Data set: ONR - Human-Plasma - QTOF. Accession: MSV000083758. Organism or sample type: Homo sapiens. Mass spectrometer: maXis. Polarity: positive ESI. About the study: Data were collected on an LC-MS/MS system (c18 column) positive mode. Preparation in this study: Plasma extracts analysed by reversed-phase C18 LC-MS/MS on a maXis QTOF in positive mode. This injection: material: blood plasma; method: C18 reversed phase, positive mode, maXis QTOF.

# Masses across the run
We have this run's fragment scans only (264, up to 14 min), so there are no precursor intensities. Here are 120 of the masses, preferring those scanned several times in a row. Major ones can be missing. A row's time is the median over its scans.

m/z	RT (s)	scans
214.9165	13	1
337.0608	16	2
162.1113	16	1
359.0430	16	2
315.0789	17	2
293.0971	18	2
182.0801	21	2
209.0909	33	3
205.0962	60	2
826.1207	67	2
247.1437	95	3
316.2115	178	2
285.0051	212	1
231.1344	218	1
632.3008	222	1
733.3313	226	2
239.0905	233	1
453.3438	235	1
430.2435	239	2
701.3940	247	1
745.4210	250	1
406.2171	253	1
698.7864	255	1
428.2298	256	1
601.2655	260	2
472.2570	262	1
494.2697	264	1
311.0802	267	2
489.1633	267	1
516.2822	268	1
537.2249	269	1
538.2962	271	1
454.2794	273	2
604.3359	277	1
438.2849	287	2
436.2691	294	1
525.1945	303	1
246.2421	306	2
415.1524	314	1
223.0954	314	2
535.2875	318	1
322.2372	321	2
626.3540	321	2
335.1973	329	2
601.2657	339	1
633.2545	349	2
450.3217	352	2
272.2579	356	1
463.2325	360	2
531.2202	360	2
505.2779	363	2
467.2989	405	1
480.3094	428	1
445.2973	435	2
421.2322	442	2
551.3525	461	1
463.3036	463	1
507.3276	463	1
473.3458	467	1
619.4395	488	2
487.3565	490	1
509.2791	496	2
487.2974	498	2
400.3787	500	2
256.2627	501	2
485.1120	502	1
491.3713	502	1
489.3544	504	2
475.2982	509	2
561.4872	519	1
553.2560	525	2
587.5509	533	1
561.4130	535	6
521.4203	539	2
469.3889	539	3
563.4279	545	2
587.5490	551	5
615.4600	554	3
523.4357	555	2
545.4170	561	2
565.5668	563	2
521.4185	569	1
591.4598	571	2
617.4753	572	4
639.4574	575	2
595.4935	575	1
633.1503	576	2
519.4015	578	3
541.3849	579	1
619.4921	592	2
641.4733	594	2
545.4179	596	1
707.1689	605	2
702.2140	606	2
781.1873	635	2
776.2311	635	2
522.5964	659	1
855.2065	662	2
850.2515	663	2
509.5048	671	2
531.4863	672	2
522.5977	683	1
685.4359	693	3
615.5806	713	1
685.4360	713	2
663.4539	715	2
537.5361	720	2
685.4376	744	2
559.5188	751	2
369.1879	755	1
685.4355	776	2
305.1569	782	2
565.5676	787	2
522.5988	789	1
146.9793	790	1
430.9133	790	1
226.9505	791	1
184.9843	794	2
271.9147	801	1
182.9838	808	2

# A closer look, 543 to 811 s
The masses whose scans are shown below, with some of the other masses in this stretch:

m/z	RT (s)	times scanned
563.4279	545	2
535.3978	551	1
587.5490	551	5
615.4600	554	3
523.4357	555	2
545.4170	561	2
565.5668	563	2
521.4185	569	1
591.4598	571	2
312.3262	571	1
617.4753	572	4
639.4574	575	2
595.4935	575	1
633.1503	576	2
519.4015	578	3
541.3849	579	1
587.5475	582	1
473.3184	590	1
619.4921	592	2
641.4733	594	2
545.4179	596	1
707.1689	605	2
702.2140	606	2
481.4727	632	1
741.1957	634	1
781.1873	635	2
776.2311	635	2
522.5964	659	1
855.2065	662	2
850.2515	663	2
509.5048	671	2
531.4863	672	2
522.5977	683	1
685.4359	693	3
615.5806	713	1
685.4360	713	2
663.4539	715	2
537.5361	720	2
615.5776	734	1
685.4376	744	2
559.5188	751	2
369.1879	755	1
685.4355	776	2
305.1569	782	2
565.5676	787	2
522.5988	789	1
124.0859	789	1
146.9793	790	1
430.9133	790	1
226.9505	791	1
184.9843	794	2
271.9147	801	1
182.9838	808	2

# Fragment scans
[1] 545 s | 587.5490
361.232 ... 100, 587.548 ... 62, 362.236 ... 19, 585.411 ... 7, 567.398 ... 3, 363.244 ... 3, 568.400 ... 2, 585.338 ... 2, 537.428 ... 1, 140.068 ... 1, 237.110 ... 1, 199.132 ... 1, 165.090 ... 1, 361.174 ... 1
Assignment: Ion formula C36H72N2NaO2+; adduct and structure open. This ion alone may not settle the call. Much of the strong signal is not assigned to this ion.

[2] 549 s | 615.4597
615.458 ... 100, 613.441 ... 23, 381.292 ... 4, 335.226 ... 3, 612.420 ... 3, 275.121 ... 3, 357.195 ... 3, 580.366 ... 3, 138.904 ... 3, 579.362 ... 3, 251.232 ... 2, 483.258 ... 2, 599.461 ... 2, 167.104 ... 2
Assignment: Best ion formula, uncertain: C36H64NaO6+. A better scan would help confirm this.

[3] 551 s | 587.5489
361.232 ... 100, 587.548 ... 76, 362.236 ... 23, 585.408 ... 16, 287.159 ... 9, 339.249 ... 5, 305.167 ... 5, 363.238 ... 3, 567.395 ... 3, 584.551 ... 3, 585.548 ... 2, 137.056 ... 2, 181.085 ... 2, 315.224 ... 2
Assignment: Best ion formula, uncertain: C36H72N2NaO2+. This ion alone may not settle the call. Much of the strong signal is not assigned to this ion.

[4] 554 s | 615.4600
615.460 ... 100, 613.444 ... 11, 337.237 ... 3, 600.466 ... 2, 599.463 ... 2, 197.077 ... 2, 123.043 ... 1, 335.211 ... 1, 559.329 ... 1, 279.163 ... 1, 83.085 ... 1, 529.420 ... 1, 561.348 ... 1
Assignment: Likely formula C36H64O6 ([M+Na]+, ion C36H64NaO6+).

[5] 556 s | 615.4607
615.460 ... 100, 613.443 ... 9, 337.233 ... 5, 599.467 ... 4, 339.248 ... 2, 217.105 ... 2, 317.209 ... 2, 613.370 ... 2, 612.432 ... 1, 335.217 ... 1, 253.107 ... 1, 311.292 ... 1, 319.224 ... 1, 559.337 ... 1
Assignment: Likely formula C36H64O6 ([M+Na]+, ion C36H64NaO6+).

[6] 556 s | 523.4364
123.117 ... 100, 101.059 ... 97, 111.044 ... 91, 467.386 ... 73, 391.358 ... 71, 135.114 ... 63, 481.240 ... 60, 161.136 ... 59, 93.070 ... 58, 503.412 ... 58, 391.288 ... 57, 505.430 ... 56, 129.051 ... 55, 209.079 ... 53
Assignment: Best ion formula, uncertain: C32H59O5+. A better scan would help confirm this.

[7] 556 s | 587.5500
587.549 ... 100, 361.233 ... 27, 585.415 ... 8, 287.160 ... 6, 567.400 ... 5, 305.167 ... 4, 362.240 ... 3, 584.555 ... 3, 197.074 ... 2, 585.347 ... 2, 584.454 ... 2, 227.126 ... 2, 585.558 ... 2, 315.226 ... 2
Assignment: Ion formula C36H72N2NaO2+; adduct and structure open. This ion alone may not settle the call.

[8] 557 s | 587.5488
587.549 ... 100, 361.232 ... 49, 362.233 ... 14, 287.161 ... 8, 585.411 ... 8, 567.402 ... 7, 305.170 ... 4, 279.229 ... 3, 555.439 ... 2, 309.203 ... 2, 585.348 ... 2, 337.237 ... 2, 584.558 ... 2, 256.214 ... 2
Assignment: Ion formula C36H72N2NaO2+; adduct and structure open. This ion alone may not settle the call.

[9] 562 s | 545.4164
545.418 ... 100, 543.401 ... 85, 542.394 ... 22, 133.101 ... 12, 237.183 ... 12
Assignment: Best ion formula, uncertain: C32H58NaO5+. This ion alone may not settle the call.

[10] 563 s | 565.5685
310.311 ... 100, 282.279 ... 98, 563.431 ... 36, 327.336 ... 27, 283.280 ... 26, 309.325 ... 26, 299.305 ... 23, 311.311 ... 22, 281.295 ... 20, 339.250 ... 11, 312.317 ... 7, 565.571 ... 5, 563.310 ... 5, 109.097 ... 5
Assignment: Tentatively N-[2-(hexadecanoylamino)ethyl]octadecanamide, CCCCCCCCCCCCCCCCCC(=O)NCCNC(=O)CCCCCCCCCCCCCCC or a related isomer (C36H72N2O2, [M+H]+).
Peaks: 281.295 C18H37N2+; 282.279 C18H36NO+; 299.305 C18H39N2O+; 309.325 C20H41N2+; 310.311 C20H40NO+; 327.336 C20H43N2O+
Structure candidates for C36H72N2O2 [M+H]+, most likely first: N-[2-(hexadecanoylamino)ethyl]octadecanamide, CCCCCCCCCCCCCCCCCC(=O)NCCNC(=O)CCCCCCCCCCCCCCC (0.42); something else (0.58)

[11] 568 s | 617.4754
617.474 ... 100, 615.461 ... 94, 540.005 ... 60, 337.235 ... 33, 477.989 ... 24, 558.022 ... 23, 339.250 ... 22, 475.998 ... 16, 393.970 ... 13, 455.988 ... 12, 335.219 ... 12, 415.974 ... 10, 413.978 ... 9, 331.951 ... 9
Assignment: Best ion formula, uncertain: C36H66NaO6+. A better scan would help confirm this.

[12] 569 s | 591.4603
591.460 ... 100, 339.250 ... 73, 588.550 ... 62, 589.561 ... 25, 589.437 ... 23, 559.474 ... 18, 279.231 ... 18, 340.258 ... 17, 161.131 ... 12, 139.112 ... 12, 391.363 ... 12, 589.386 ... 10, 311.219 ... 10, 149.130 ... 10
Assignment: By mass alone: 161.131 C12H17+, 139.112 C9H15O+.

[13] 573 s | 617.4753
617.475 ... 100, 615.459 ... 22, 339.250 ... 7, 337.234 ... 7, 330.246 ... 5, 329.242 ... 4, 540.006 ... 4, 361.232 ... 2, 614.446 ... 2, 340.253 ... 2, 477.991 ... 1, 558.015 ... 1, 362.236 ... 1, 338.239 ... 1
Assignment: Best ion formula, uncertain: C36H66NaO6+. A better scan would help confirm this.

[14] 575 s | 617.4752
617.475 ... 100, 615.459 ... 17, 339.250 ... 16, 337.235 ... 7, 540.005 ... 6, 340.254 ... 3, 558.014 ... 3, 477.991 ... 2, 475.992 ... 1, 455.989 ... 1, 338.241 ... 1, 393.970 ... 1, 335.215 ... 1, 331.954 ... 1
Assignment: Likely formula C36H66O6 ([M+Na]+, ion C36H66NaO6+).

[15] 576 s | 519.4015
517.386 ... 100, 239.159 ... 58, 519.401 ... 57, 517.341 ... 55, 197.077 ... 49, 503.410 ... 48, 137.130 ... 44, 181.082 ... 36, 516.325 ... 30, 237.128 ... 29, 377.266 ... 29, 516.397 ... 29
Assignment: Best ion formula, uncertain: C32H55O5+. A better scan would help confirm this.

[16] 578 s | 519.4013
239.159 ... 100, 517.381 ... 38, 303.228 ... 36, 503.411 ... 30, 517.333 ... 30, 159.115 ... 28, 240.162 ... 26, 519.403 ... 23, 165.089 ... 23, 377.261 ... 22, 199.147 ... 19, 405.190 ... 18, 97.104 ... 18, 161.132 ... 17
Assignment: Best ion formula, uncertain: C32H55O5+. A better scan would help confirm this. Much of the strong signal is not assigned to this ion.

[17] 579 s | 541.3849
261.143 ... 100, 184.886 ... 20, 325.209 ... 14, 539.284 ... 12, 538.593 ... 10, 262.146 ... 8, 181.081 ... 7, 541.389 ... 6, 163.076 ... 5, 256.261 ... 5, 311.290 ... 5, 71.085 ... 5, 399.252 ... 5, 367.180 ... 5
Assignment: Best ion formula, uncertain: C32H54NaO5+. This ion alone may not settle the call.
Peaks: 71.085 C5H11+; 181.081 C8H14NaO3+; 261.143 C14H22NaO3+; 311.290 C20H39O2+; 325.209 C20H30NaO2+; 541.389 C32H54NaO5+ precursor

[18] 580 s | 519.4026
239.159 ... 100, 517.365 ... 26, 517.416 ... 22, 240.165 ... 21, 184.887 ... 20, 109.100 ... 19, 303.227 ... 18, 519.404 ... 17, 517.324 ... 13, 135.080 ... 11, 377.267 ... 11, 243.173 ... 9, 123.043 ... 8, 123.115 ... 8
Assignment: Best ion formula, uncertain: C32H55O5+. A better scan would help confirm this. Much of the strong signal is not assigned to this ion.

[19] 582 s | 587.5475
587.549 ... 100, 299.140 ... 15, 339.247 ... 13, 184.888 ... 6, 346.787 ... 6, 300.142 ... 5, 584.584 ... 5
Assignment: Ion formula C36H72N2NaO2+; adduct and structure open. This ion alone may not settle the call.

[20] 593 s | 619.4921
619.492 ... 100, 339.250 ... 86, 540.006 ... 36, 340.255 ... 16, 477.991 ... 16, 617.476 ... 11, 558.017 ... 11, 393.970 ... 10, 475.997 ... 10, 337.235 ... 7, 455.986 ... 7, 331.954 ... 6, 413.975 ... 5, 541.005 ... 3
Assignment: Best ion formula, uncertain: C36H68NaO6+. This ion alone may not settle the call.

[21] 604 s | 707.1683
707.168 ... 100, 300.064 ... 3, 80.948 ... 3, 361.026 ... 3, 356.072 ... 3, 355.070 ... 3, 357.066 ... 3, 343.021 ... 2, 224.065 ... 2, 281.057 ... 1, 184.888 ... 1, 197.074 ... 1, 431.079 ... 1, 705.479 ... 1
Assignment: Likely siloxane background ion. A better scan would help confirm this.

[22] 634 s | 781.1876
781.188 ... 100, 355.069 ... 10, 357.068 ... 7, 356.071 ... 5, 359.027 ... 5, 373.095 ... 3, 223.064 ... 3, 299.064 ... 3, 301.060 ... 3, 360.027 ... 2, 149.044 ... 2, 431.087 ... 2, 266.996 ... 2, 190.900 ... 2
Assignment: Likely siloxane background ion.

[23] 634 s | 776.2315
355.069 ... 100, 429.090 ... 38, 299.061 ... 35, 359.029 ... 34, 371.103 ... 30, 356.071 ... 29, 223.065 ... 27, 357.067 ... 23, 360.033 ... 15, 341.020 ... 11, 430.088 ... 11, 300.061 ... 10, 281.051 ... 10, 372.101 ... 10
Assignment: Likely siloxane background ion.

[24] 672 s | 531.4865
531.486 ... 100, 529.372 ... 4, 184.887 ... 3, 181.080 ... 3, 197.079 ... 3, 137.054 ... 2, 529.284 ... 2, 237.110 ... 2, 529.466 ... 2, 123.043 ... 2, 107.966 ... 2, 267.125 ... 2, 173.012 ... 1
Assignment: Ion formula C32H64N2NaO2+; adduct and structure open. This ion alone may not settle the call.

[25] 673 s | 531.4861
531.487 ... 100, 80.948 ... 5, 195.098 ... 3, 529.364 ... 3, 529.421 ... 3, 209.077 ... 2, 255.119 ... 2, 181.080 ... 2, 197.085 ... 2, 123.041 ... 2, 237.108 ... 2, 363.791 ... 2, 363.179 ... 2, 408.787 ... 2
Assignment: Ion formula C32H64N2NaO2+; adduct and structure open. This ion alone may not settle the call.

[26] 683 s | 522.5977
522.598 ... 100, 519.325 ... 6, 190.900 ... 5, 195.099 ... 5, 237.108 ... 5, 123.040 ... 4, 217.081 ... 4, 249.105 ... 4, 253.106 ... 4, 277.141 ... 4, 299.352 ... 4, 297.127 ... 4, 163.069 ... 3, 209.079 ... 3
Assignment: Best ion formula, uncertain: C36H76N+. A better scan would help confirm this.

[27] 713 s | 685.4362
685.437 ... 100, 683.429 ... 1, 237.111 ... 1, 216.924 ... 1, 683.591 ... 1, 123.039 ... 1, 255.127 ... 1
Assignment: Ion formula C42H63NaO4P+; adduct and structure open. This ion alone may not settle the call.

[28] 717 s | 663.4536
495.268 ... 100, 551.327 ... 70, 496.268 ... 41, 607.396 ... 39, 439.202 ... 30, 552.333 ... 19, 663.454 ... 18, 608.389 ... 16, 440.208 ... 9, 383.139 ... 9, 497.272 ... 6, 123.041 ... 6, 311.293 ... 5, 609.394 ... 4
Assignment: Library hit: Tris(2,4-di-tert-butylphenyl)phosphate; C42H63O4P; [M+H]+; CC(C)(C)c1ccc(OP(=O)(Oc2ccc(C(C)(C)C)cc2C(C)(C)C)Oc2ccc(C(C)(C)C)cc2C(C)(C)C)c(C(C)(C)C)c1.
Peaks: 383.139 C22H24O4P+; 439.202 C26H32O4P+; 551.327 C34H48O4P+; 663.454 C42H64O4P+ precursor

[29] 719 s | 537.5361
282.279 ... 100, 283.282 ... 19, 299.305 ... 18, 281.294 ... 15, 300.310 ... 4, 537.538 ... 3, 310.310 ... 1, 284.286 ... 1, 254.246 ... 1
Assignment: Tentatively N-[2-(hexadecanoylamino)ethyl]hexadecanamide, CCCCCCCCCCCCCCCC(=O)NCCNC(=O)CCCCCCCCCCCCCCC or a related isomer (C34H68N2O2, [M+H]+). Class: Fatty Acyls.
Peaks: 281.294 C18H37N2+; 282.279 C18H36NO+; 299.305 C18H39N2O+

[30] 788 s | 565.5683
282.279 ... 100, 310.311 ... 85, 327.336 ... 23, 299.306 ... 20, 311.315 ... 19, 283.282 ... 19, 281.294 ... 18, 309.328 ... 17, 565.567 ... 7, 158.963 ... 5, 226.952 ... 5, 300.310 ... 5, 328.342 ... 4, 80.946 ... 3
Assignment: Best ion formula, uncertain: C36H73N2O2+. The call may need more than this one scan.
Peaks: 281.294 C18H37N2+; 282.279 C18H36NO+; 299.306 C18H39N2O+; 327.336 C20H43N2O+; 565.567 C36H73N2O2+ precursor
Structure candidates for C36H72N2O2 [M+H]+, most likely first: N-[2-(hexadecanoylamino)ethyl]octadecanamide, CCCCCCCCCCCCCCCCCC(=O)NCCNC(=O)CCCCCCCCCCCCCCC (0.08); CCCCCCCCCCCCCCCC(=O)NCCN(CC)C(=O)CCCCCCCCCCCCCCC (in silico) (0.04); something else (0.88)

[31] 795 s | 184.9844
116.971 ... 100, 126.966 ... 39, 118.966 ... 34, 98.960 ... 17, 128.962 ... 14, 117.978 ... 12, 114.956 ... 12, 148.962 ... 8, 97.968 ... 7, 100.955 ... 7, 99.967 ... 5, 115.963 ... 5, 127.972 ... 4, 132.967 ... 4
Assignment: Likely inorganic or metal-containing ion.

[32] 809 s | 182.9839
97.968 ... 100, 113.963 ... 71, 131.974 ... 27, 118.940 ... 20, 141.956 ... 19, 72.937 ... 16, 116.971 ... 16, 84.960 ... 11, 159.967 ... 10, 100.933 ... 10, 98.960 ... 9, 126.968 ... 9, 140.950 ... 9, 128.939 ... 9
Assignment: Likely inorganic or metal-containing ion.

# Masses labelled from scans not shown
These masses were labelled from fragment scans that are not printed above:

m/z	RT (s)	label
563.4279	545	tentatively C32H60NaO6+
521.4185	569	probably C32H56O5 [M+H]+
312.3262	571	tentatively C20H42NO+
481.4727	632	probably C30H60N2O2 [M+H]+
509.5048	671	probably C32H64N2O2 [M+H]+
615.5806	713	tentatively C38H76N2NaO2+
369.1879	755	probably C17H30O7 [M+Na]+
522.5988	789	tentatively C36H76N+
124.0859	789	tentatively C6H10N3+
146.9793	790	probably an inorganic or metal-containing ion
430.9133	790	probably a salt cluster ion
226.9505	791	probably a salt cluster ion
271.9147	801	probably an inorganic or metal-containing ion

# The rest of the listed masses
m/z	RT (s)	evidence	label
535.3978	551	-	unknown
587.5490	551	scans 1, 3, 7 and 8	probably C36H72N2NaO2+ (the spectrum may be mixed)
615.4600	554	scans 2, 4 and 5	probably C36H64O6 [M+Na]+
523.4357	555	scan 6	tentatively C32H59O5+
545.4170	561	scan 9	tentatively C32H58NaO5+
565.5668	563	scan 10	tentatively N-[2-(hexadecanoylamino)ethyl]octadecanamide or an isomer, C36H72N2O2 [M+H]+, usually a lab contaminant
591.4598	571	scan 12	unknown
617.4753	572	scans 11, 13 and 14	probably C36H66O6 [M+Na]+
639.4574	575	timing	probably [M+2Na-H]+ of the molecule that gives 617.4753 (C36H66O6)
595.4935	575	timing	probably [M+H]+ of the molecule that gives 617.4753 (C36H66O6)
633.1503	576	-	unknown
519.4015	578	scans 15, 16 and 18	tentatively C32H55O5+
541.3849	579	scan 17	tentatively C32H54NaO5+
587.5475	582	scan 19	probably C36H72N2NaO2+
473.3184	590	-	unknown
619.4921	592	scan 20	tentatively C36H68NaO6+
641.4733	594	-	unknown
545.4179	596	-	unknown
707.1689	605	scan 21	probably a siloxane background ion
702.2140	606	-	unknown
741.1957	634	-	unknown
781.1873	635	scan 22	probably a siloxane background ion
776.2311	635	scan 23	probably a siloxane background ion
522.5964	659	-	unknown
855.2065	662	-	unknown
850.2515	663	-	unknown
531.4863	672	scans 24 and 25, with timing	probably [M+Na]+ of the molecule that gives 509.5048 (C32H64N2O2)
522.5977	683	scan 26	tentatively C36H76N+
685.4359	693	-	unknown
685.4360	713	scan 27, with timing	probably [M+Na]+ of the molecule that gives 663.4539 (putatively Tris(2,4-di-tert-butylphenyl)phosphate), usually a lab contaminant
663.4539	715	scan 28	putatively Tris(2,4-di-tert-butylphenyl)phosphate, C42H63O4P [M+H]+, usually a lab contaminant
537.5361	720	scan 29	tentatively N-[2-(hexadecanoylamino)ethyl]hexadecanamide or an isomer, C34H68N2O2 [M+H]+, usually a lab contaminant
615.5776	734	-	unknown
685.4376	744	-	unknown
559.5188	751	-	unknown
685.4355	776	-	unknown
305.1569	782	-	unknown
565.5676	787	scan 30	tentatively C36H73N2O2+
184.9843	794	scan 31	probably an inorganic or metal-containing ion
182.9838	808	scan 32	probably an inorganic or metal-containing ion

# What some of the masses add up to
- At 572 s, 3 masses probably come from one molecule, C36H66O6: 617.4753 [M+Na]+, 595.4935 [M+H]+ and 639.4574 [M+2Na-H]+.
- At 671 s, 2 masses probably come from one molecule, C32H64N2O2: 509.5048 [M+H]+ and 531.4863 [M+Na]+.
- At 715 s, 2 masses probably come from one molecule, putatively Tris(2,4-di-tert-butylphenyl)phosphate (C42H63O4P), usually a lab contaminant: 663.4539 [M+H]+ and 685.4360 [M+Na]+.